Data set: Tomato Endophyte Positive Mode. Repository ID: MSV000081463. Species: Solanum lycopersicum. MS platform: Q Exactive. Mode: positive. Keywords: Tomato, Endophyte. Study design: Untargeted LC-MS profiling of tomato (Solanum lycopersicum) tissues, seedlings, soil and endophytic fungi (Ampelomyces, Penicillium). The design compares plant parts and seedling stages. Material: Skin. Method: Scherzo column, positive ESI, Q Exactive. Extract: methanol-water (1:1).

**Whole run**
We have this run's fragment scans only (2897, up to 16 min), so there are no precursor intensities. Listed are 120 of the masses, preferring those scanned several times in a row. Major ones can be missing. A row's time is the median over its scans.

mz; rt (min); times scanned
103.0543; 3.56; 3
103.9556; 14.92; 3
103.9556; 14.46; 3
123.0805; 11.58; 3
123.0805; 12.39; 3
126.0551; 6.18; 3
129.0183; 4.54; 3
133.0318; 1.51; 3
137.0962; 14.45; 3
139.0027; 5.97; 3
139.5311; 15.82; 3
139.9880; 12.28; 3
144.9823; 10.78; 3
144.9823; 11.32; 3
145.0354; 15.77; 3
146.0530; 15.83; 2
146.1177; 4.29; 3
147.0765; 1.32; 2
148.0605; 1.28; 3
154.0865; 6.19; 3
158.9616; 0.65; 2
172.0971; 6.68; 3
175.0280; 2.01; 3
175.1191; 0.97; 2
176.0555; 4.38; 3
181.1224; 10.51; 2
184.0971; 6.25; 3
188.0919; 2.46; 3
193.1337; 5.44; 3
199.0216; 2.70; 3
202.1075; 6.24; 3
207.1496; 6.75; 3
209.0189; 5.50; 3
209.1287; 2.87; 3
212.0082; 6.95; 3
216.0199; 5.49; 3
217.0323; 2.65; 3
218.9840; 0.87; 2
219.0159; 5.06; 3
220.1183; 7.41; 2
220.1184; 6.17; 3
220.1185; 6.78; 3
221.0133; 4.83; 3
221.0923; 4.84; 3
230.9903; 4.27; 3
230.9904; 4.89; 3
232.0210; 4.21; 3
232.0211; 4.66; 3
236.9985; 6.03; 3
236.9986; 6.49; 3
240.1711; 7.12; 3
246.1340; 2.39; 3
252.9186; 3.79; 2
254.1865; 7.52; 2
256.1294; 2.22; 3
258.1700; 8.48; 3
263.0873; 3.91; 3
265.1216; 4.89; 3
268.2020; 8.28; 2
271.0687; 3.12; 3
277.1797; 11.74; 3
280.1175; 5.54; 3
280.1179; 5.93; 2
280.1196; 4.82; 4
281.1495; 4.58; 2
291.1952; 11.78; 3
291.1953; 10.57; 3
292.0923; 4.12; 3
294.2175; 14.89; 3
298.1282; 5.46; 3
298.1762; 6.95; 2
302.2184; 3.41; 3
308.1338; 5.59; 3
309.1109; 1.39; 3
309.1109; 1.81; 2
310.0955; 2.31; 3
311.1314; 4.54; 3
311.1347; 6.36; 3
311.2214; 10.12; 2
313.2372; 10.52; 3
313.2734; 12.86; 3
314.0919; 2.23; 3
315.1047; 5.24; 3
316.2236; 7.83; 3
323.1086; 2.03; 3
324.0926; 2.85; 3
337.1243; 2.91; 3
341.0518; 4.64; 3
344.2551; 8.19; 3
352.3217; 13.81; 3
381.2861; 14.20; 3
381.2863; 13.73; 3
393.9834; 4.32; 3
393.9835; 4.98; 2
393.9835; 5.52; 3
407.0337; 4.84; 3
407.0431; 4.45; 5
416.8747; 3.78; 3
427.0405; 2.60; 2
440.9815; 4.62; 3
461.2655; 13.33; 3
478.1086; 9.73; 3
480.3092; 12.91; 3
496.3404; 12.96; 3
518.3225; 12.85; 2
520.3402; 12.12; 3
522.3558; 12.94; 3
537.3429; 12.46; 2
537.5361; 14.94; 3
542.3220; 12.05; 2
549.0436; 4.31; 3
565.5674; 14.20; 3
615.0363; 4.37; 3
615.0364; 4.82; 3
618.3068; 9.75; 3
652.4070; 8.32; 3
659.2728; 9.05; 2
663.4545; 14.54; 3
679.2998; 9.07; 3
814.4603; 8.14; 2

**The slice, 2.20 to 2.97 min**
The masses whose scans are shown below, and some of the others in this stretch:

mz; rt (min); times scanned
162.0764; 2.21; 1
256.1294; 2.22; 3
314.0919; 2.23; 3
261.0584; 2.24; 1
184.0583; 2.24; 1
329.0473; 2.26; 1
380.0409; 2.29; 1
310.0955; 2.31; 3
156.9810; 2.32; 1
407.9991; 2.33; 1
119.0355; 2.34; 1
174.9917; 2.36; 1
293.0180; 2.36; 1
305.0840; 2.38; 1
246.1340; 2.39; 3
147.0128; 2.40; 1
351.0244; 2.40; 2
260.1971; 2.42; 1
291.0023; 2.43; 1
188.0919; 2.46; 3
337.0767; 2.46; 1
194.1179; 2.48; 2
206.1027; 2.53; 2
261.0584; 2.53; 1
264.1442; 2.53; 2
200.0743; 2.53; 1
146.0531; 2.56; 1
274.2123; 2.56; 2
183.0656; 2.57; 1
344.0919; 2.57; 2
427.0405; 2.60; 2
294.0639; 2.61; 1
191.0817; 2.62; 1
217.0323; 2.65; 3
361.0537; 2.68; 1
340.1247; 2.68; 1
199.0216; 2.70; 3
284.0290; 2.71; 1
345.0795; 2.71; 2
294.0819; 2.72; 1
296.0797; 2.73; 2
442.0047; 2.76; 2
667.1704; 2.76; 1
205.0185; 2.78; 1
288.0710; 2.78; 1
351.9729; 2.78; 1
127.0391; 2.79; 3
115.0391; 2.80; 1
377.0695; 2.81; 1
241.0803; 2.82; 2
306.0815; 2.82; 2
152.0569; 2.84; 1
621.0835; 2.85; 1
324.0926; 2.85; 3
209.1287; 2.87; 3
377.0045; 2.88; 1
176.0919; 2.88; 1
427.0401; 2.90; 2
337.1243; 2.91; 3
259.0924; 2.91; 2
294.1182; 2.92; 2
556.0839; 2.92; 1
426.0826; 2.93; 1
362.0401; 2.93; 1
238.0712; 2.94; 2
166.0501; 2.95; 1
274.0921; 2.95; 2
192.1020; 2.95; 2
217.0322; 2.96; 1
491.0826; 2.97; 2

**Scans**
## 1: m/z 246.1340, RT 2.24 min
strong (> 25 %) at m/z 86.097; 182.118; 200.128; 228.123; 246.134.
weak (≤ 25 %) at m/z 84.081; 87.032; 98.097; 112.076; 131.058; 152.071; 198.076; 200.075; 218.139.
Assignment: The ion is C11H20NO5+. (p = 1.00). Class: Carboxylic acids and derivatives.
Assigned peaks:
246.134 C11H20NO5+ precursor
228.123 C11H18NO4+ loss of H2O
218.139 C10H20NO4+ loss of CO
200.128 C10H18NO3+ loss of CH2O2
198.076 C9H12NO4+
182.118 C10H16NO2+ loss of CH2O2 + H2O
152.071 C8H10NO2+
112.076 C6H10NO+
98.097 C6H12N+
86.097 C5H12N+
84.081 C5H10N+

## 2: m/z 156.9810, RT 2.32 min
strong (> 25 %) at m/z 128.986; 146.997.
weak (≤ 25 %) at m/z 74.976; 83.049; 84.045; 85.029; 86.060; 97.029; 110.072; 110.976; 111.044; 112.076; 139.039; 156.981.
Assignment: Neutral losses: CO to 128.986. No confident formula. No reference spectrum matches.

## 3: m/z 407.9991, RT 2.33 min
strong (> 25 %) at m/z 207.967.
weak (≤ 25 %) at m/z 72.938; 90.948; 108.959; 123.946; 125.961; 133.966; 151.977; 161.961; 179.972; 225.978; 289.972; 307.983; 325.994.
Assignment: Likely inorganic or metal-containing ion. (p = 0.80)

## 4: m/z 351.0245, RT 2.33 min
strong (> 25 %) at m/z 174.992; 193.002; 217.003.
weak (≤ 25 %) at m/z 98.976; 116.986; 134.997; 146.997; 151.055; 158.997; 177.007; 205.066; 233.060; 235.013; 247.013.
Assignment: Likely metal adduct ion. (p = 0.61)

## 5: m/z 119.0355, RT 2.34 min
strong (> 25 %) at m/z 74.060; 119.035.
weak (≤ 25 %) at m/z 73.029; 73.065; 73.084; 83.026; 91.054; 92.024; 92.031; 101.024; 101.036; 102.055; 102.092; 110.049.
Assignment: The ion is C5H3N4+. A better scan would help confirm this.

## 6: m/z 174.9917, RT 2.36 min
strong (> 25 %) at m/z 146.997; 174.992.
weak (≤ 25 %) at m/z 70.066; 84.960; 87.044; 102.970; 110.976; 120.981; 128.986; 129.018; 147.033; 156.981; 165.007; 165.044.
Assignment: Probably not a sample metabolite as such: calcium adduct ion, CaC4H7O5+. (p = 0.82)

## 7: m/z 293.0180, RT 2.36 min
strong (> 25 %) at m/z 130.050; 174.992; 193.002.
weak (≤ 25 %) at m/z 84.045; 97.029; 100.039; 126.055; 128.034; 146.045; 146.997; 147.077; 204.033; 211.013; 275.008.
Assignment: Likely metal adduct ion. (p = 0.62)

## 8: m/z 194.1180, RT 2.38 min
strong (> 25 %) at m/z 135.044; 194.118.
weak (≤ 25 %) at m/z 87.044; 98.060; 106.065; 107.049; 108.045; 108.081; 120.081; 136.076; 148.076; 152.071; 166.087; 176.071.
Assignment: Likely formula C11H15NO2 ([M+H]+, ion C11H16NO2+). (p = 0.82).
Assigned peaks:
194.118 C11H16NO2+ precursor
166.087 C9H12NO2+ loss of C2H4
152.071 C8H10NO2+ loss of C3H6
148.076 C9H10NO+ loss of C2H6O
136.076 C8H10NO+ loss of C3H6O
135.044 C8H7O2+ loss of C3H9N
120.081 C8H10N+ loss of C3H6O2
108.081 C7H10N+ loss of C4H6O2
108.045 C6H6NO+ loss of C5H10O
107.049 C7H7O+ loss of C4H9NO
106.065 C7H8N+ loss of C4H8O2
98.060 C5H8NO+ loss of C6H8O
87.044 C4H7O2+

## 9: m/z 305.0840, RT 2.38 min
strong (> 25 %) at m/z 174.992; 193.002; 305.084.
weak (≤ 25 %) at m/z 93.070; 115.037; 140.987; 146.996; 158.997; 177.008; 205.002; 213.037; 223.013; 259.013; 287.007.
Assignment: The ion is C10H18NaO9+. A better scan would help confirm this. Much of the strong signal is not assigned to this ion.

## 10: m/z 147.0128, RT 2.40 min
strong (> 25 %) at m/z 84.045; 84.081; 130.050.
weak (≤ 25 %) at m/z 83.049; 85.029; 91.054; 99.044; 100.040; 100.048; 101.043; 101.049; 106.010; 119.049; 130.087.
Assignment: Low-mass fragments fit 99.044 C5H7O2+, 85.029 C4H5O2+, 83.049 C5H7O+. No confident formula. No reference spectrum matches.

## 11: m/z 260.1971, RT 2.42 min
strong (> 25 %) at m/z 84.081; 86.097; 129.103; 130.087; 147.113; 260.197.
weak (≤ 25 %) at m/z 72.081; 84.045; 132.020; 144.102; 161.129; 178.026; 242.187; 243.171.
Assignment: Likely formula C12H25N3O3 ([M+H]+, ion C12H26N3O3+). (p = 0.98).
Assigned peaks:
260.197 C12H26N3O3+ precursor
243.171 C12H23N2O3+ loss of NH3
242.187 C12H24N3O2+ loss of H2O
161.129 C7H17N2O2+ loss of C5H9NO
147.113 C6H15N2O2+
144.102 C7H14NO2+
130.087 C6H12NO2+
129.103 C6H13N2O+
86.097 C5H12N+
84.081 C5H10N+
84.045 C4H6NO+
72.081 C4H10N+
Ranked candidates for C12H25N3O3 [M+H]+:
isoleucyl-lysine, CCC(C)C(N)C(=O)NC(CCCCN)C(=O)O (0.20)
leucyllysine, CC(C)CC(N)C(=O)NC(CCCCN)C(=O)O (0.12)
other (0.68)

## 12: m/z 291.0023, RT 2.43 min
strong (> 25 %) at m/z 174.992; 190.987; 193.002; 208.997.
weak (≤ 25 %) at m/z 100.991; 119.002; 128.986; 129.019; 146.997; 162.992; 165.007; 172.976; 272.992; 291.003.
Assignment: Neutral losses: H2O to 272.992. Tentative formulas, best first: C6H13O9P2+ 0.67. The first would be C6H12O9P2 as [M+H]+. Assuming C6H13O9P2+: fragment formulas: 272.992 C6H11O8P2+, 208.997 C2H11O7P2+, 193.002 C2H11O6P2+, 190.987 C2H9O6P2+, 174.992 C2H9O5P2+, 172.976 C2H7O5P2+, 162.992 CH9O5P2+, 146.997 CH9O4P2+, 129.019 C5H5O4+, 128.986 CH7O3P2+, 119.002 H9O3P2+. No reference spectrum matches.

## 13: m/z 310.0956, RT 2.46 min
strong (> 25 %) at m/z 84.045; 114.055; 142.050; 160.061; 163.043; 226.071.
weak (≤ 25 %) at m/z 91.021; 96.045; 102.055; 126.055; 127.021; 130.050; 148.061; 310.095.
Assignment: Ion formula probably C11H20NO7S+. (p = 0.59).
Assigned peaks:
310.095 C11H20NO7S+ precursor
226.071 C10H12NO5+
163.043 C6H11O3S+
160.061 C6H10NO4+
148.061 C5H10NO4+
142.050 C6H8NO3+
130.050 C5H8NO3+
127.021 C6H7OS+
126.055 C6H8NO2+
114.055 C5H8NO2+
102.055 C4H8NO2+
96.045 C5H6NO+
91.021 C3H7OS+
84.045 C4H6NO+

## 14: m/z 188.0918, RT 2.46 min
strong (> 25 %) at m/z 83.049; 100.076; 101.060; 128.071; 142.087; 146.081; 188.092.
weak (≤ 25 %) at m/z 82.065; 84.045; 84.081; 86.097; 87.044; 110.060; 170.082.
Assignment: The ion is C8H14NO4+. (p = 0.99).
Assigned peaks:
188.092 C8H14NO4+ precursor
170.082 C8H12NO3+ loss of H2O
146.081 C6H12NO3+ loss of C2H2O
142.087 C7H12NO2+ loss of CH2O2
128.071 C6H10NO2+ loss of C2H4O2
110.060 C6H8NO+ loss of C2H6O3
101.060 C5H9O2+ loss of C3H5NO2
100.076 C5H10NO+ loss of C3H4O3
87.044 C4H7O2+
86.097 C5H12N+
84.081 C5H10N+
84.045 C4H6NO+
83.049 C5H7O+
82.065 C5H8N+

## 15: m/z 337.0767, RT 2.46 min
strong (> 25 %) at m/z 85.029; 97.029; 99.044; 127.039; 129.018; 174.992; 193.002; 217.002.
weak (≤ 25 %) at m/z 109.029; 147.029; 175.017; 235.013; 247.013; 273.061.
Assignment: Ion formula probably C12H17O11+. (p = 0.75).
Assigned peaks:
273.061 C11H13O8+ loss of CH2O2 + H2O
147.029 C5H7O5+
129.018 C5H5O4+
127.039 C6H7O3+
109.029 C6H5O2+
99.044 C5H7O2+
97.029 C5H5O2+
85.029 C4H5O2+

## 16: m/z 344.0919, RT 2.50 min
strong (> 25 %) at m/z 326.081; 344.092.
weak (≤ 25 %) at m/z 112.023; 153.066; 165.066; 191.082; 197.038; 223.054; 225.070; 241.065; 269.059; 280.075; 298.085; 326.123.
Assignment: Likely formula C13H17N3O6S ([M+H]+, ion C13H18N3O6S+). (p = 0.72).
Assigned peaks:
344.092 C13H18N3O6S+ precursor
326.081 C13H16N3O5S+ loss of H2O
298.085 C12H16N3O4S+ loss of CH2O2
280.075 C12H14N3O3S+ loss of CH2O2 + H2O
269.059 C11H13N2O4S+ loss of C2H5NO2
241.065 C10H13N2O3S+
225.070 C10H13N2O2S+
223.054 C10H11N2O2S+
197.038 C8H9N2O2S+
191.082 C10H11N2O2+
165.066 C8H9N2O2+
153.066 C7H9N2O2+
112.023 CH6NO5+

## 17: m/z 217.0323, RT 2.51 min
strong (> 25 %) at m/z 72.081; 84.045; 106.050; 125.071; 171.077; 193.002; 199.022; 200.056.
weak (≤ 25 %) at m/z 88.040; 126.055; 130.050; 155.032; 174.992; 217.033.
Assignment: Likely formula C6H10O7 ([M+Na]+, ion C6H10NaO7+). Much of the strong signal is not assigned to this ion.

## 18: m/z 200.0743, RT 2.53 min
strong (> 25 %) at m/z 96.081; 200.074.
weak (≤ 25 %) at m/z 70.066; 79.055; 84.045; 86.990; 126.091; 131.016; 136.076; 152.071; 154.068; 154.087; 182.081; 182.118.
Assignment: The ion is C9H14NO2S+. (p = 0.98). Class: Carboxylic acids and derivatives.
Assigned peaks:
200.074 C9H14NO2S+ precursor
154.087 C8H12NO2+ loss of CH2S
154.068 C8H12NS+ loss of CH2O2
152.071 C8H10NO2+ loss of CH4S
136.076 C8H10NO+ loss of CH4OS
131.016 C5H7O2S+ loss of C4H7N
126.091 C7H12NO+ loss of C2H2OS
96.081 C6H10N+
86.990 C3H3OS+
84.045 C4H6NO+
79.055 C6H7+
70.066 C4H8N+
Ranked candidates:
2-cyclopentyl-4,5-dihydro-1,3-thiazole-4-carboxylic acid, O=C(O)C1CSC(C2CCCC2)=N1 as [M+H]+ (0.06)
2-(cyclopentanecarbonylamino)-3-sulfanylpropanoic acid, O=C(NC(CS)C(=O)O)C1CCCC1 as [M+H-H2O]+ (0.04)
other (0.90)

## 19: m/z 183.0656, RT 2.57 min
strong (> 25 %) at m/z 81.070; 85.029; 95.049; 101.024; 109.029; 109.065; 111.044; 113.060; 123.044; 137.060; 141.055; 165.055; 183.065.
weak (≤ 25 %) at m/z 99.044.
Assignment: The ion is C9H11O4+. (p = 0.99).
Assigned peaks:
183.065 C9H11O4+ precursor
165.055 C9H9O3+ loss of H2O
141.055 C7H9O3+ loss of C2H2O
137.060 C8H9O2+ loss of CH2O2
123.044 C7H7O2+ loss of C2H4O2
113.060 C6H9O2+ loss of C3H2O2
111.044 C6H7O2+ loss of C3H4O2
109.065 C7H9O+ loss of C2H2O3
109.029 C6H5O2+ loss of C3H6O2
101.024 C4H5O3+ loss of C5H6O
99.044 C5H7O2+ loss of C4H4O2
95.049 C6H7O+ loss of C3H4O3
85.029 C4H5O2+ loss of C5H6O2
81.070 C6H9+

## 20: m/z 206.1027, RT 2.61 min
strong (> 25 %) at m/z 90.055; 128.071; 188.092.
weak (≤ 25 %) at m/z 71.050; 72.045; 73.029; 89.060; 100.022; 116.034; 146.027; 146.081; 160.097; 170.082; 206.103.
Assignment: Likely formula C8H15NO5 ([M+H]+, ion C8H16NO5+). (p = 0.99).
Assigned peaks:
206.103 C8H16NO5+ precursor
188.092 C8H14NO4+ loss of H2O
170.082 C8H12NO3+ loss of 2 H2O
160.097 C7H14NO3+ loss of CH2O2
146.081 C6H12NO3+ loss of C2H4O2
128.071 C6H10NO2+ loss of C2H6O3
116.034 C4H6NO3+ loss of C4H10O2
90.055 C3H8NO2+
89.060 C4H9O2+
73.029 C3H5O2+
72.045 C3H6NO+
71.050 C4H7O+
Ranked candidates for C8H15NO5 [M+H]+:
3-[(2,3-dihydroxy-3-methylbutanoyl)amino]propanoic acid, CC(C)(O)C(O)C(=O)NCCC(=O)O (0.31)
3-[(2,4-dihydroxy-3-methylbutanoyl)amino]propanoic acid, CC(CO)C(O)C(=O)NCCC(=O)O (0.04)
other (0.65)

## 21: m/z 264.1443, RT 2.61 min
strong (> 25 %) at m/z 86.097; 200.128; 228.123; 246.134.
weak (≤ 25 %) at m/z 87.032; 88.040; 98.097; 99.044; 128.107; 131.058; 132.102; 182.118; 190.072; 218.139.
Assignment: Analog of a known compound (CC(C)CC(NC(C=O)C(O)C(O)C(O)CO)C(=O)O); mass difference -30.0106, -CH2O. Ion C11H22NO6+, neutral C11H21NO6. The formula is firmer than the structure.
Assigned peaks:
246.134 C11H20NO5+ loss of H2O
228.123 C11H18NO4+ loss of 2 H2O
218.139 C10H20NO4+ loss of CH2O2
200.128 C10H18NO3+ loss of CH2O2 + H2O
190.072 C7H12NO5+ loss of C4H10O
182.118 C10H16NO2+
132.102 C6H14NO2+
128.107 C7H14NO+
99.044 C5H7O2+
98.097 C6H12N+
88.040 C3H6NO2+
86.097 C5H12N+

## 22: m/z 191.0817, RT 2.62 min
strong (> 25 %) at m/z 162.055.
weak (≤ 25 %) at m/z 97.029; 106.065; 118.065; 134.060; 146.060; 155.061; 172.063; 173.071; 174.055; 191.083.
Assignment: Likely formula C10H10N2O2 ([M+H]+, ion C10H11N2O2+). (p = 0.88).
Assigned peaks:
191.083 C10H11N2O2+ precursor
174.055 C10H8NO2+ loss of NH3
173.071 C10H9N2O+ loss of H2O
162.055 C9H8NO2+ loss of CH3N
146.060 C9H8NO+ loss of CH3NO
134.060 C8H8NO+ loss of C2H3NO

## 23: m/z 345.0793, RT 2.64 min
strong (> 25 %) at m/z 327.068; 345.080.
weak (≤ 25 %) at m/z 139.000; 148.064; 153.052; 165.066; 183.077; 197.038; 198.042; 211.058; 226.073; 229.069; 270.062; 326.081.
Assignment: Likely formula C12H18O10 ([M+Na]+, ion C12H18NaO10+). (p = 0.93).
Assigned peaks:
345.080 C12H18NaO10+ precursor
327.068 C12H16NaO9+ loss of H2O
229.069 C8H14NaO6+
211.058 C8H12NaO5+
153.052 C6H10NaO3+
139.000 C4H4NaO4+
Ranked candidates for C12H18O10 [M+Na]+:
Lepidimoic acid, CC1OC(O)C(OC2OC(C(=O)O)=CC(O)C2O)C(O)C1O (0.23)
CC(O)C(O)C(O)C(C=O)OC1OC(C(=O)O)=CC(O)C1O (0.05)
CC(O)C1OC(O)C(OC2OC(C(=O)O)=CC(O)C2O)C1O (0.03)
other (0.69)

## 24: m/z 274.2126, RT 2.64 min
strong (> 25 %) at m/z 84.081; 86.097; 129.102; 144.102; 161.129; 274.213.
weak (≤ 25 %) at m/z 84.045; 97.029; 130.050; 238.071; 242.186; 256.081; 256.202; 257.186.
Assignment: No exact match. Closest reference: H-Lys-Leu-OH, CC(C)CC(NC(=O)C(N)CCCCN)C(=O)O ([M+H]+ 260.1969), shifted by +14.0157 (+CH2). Formula C13H27N3O3, [M+H]+. The formula is firmer than the structure.
Assigned peaks:
274.213 C13H28N3O3+ precursor
257.186 C13H25N2O3+ loss of NH3
256.202 C13H26N3O2+ loss of H2O
242.186 C12H24N3O2+ loss of CH4O
161.129 C7H17N2O2+
144.102 C7H14NO2+
130.050 C5H8NO3+
129.102 C6H13N2O+
86.097 C5H12N+
84.081 C5H10N+
84.045 C4H6NO+

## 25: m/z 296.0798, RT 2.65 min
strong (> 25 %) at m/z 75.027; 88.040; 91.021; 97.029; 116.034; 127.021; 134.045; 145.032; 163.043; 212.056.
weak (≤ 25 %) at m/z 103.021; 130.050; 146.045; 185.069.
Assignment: Best formula C10H17NO7S as [M+H]+; not identified further.
Assigned peaks:
212.056 C9H10NO5+
185.069 C8H11NO4+•
163.043 C6H11O3S+
146.045 C5H8NO4+
145.032 C6H9O2S+
134.045 C4H8NO4+
130.050 C5H8NO3+
127.021 C6H7OS+
116.034 C4H6NO3+
103.021 C4H7OS+
97.029 C5H5O2+
91.021 C3H7OS+
88.040 C3H6NO2+
75.027 C3H7S+

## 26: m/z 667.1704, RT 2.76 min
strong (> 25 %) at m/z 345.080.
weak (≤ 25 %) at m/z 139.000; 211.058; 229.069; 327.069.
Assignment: Comes out with scan 23, and together they fit one molecule, C12H18O10, as [M+Na]+ there and [2M+Na]+ here. The ion is then C24H36NaO20+.
Assigned peaks:
345.080 C12H18NaO10+
327.069 C12H16NaO9+
229.069 C8H14NaO6+
211.058 C8H12NaO5+

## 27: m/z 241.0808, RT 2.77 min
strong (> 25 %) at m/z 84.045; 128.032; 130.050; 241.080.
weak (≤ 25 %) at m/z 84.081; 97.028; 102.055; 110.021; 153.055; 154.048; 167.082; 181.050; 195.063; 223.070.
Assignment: Likely formula C8H14N2O5 ([M+Na]+, ion C8H14N2NaO5+). Another ion of the same compound would help confirm this. (p = 0.72).
Assigned peaks:
241.080 C8H14N2NaO5+ precursor
223.070 C8H12N2NaO4+ loss of H2O
154.048 C5H9NNaO3+ loss of C3H5NO2
130.050 C5H8NO3+
128.032 C3H7NNaO3+
84.045 C4H6NO+

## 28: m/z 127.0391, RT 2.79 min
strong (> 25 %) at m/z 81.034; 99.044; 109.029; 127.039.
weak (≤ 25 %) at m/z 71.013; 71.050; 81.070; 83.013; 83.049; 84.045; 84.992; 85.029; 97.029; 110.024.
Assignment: The ion is C6H7O3+. (p = 1.00).
Assigned peaks:
127.039 C6H7O3+ precursor
109.029 C6H5O2+ loss of H2O
99.044 C5H7O2+ loss of CO
97.029 C5H5O2+ loss of CH2O
85.029 C4H5O2+ loss of C2H2O
84.992 C3HO3+ loss of C3H6
83.049 C5H7O+ loss of CO2
83.013 C4H3O2+ loss of C2H4O
81.034 C5H5O+ loss of CH2O2
71.050 C4H7O+ loss of C2O2

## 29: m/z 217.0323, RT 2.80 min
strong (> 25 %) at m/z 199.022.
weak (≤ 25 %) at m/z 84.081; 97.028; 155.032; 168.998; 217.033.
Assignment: Likely formula C6H10O7 ([M+Na]+, ion C6H10NaO7+). (p = 0.99).
Assigned peaks:
217.033 C6H10NaO7+ precursor
199.022 C6H8NaO6+ loss of H2O
155.032 C5H8NaO4+ loss of CH2O3
Ranked candidates for C6H10O7 [M+Na]+:
2,3,4,5-tetrahydroxy-6-oxohexanoic acid, O=CC(O)C(O)C(O)C(O)C(=O)O (0.22)
Glucuronic acid, O=C(O)C1OC(O)C(O)C(O)C1O (0.06)
2,3,4-trihydroxy-5-(hydroxymethyl)oxolane-2-carboxylic acid, O=C(O)C1(O)OC(CO)C(O)C1O (0.04)
other (0.68)

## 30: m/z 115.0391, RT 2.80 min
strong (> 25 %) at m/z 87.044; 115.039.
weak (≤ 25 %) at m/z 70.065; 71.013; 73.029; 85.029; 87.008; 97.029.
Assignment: The ion is C5H7O3+. (p = 1.00).
Assigned peaks:
115.039 C5H7O3+ precursor
97.029 C5H5O2+ loss of H2O
87.044 C4H7O2+ loss of CO
87.008 C3H3O3+ loss of C2H4

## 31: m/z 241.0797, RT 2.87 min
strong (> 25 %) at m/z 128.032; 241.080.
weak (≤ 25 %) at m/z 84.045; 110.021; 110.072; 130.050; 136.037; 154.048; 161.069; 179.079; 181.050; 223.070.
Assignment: Likely formula C8H14N2O5 ([M+Na]+, ion C8H14N2NaO5+). Another ion of the same compound would help confirm this. (p = 0.92).
Assigned peaks:
241.080 C8H14N2NaO5+ precursor
223.070 C8H12N2NaO4+ loss of H2O
154.048 C5H9NNaO3+ loss of C3H5NO2
130.050 C5H8NO3+
128.032 C3H7NNaO3+
110.021 C3H5NNaO2+
84.045 C4H6NO+

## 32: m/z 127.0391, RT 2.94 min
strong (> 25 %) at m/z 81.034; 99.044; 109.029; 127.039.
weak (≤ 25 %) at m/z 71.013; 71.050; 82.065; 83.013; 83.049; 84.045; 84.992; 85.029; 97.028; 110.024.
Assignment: The ion is C6H7O3+. (p = 1.00).
Assigned peaks:
127.039 C6H7O3+ precursor
109.029 C6H5O2+ loss of H2O
99.044 C5H7O2+ loss of CO
97.028 C5H5O2+ loss of CH2O
85.029 C4H5O2+ loss of C2H2O
84.992 C3HO3+ loss of C3H6
83.013 C4H3O2+ loss of C2H4O
81.034 C5H5O+ loss of CH2O2
71.050 C4H7O+ loss of C2O2

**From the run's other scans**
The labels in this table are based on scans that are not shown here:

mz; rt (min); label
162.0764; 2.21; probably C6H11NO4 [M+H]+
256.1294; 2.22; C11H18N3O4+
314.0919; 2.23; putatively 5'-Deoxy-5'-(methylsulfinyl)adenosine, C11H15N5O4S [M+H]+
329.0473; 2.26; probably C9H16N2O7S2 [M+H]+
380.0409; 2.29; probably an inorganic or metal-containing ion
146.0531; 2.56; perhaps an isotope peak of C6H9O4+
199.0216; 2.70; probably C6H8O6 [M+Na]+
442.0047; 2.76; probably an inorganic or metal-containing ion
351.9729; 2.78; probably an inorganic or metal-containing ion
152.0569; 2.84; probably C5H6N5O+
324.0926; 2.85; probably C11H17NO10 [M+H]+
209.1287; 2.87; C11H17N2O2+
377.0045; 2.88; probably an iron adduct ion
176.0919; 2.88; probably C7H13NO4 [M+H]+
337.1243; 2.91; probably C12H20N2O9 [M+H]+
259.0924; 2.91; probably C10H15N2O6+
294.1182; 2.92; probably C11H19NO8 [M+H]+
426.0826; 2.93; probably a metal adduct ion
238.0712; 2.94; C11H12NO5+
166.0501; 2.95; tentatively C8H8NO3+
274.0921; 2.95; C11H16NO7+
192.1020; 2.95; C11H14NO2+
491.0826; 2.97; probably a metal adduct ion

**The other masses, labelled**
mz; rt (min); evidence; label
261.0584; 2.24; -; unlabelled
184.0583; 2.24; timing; probably [M+Na]+ of the molecule that gives 162.0764 (C6H11NO4)
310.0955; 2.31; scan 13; tentatively C11H20NO7S+
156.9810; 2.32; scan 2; unlabelled
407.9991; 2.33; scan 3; probably an inorganic or metal-containing ion
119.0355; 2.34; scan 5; probably C5H3N4+
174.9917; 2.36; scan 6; probably a calcium adduct ion
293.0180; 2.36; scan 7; probably a metal adduct ion
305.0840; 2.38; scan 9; probably C10H18NaO9+ (the spectrum may be mixed)
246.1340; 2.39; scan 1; C11H20NO5+
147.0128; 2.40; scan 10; unlabelled
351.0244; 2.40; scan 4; probably a metal adduct ion
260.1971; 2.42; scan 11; probably C12H25N3O3 [M+H]+
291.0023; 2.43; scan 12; unlabelled
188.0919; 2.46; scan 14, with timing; probably [M+H-H2O]+ of the molecule that gives 206.1027 (C8H15NO5)
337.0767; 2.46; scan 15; tentatively C12H17O11+
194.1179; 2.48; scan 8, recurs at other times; probably C11H15NO2 [M+H]+ (perhaps background, or a peak's tail)
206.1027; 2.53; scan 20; probably C8H15NO5 [M+H]+
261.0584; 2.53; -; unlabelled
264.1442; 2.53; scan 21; C11H22NO6+
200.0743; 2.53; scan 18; C9H14NO2S+
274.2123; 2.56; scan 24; probably C13H27N3O3 [M+H]+
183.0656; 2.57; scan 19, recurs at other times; C9H11O4+ (perhaps background, or a peak's tail)
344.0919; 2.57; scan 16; probably C13H17N3O6S [M+H]+
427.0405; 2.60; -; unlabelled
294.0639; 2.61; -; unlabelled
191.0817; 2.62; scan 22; probably C10H10N2O2 [M+H]+
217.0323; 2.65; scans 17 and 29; probably C6H10O7 [M+Na]+ (the spectrum may be mixed)
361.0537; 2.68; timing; probably [M+K]+ of the molecule that gives 345.0795 (C12H18O10)
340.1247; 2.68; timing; probably [M+NH4]+ of the molecule that gives 345.0795 (C12H18O10)
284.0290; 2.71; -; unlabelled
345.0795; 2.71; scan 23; probably C12H18O10 [M+Na]+
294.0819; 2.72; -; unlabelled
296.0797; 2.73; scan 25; probably C10H17NO7S [M+H]+
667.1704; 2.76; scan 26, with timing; probably [2M+Na]+ of the molecule that gives 345.0795 (C12H18O10)
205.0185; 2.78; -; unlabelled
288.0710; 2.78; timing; probably [M+H-2H2O]+ of the molecule that gives 324.0926 (C11H17NO10)
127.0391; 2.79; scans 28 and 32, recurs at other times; C6H7O3+ (perhaps background, or a peak's tail)
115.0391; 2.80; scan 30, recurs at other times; C5H7O3+ (perhaps background, or a peak's tail)
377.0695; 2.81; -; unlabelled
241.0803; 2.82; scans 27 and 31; probably C8H14N2O5 [M+Na]+
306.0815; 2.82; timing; probably [M+H-H2O]+ of the molecule that gives 324.0926 (C11H17NO10)
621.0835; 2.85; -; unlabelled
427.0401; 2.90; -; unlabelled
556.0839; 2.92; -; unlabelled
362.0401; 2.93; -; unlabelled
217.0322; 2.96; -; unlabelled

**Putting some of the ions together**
- At 2.21 min, 2 masses probably come from one molecule, C6H11NO4: 162.0764 [M+H]+ and 184.0583 [M+Na]+.
- At 2.53 min, 2 masses probably come from one molecule, C8H15NO5: 206.1027 [M+H]+ and 188.0919 [M+H-H2O]+.
- At 2.71 min, 4 masses probably come from one molecule, C12H18O10: 345.0795 [M+Na]+, 340.1247 [M+NH4]+, 361.0537 [M+K]+ and 667.1704 [2M+Na]+.
- At 2.85 min, 3 masses probably come from one molecule, C11H17NO10: 324.0926 [M+H]+, 306.0815 [M+H-H2O]+ and 288.0710 [M+H-2H2O]+.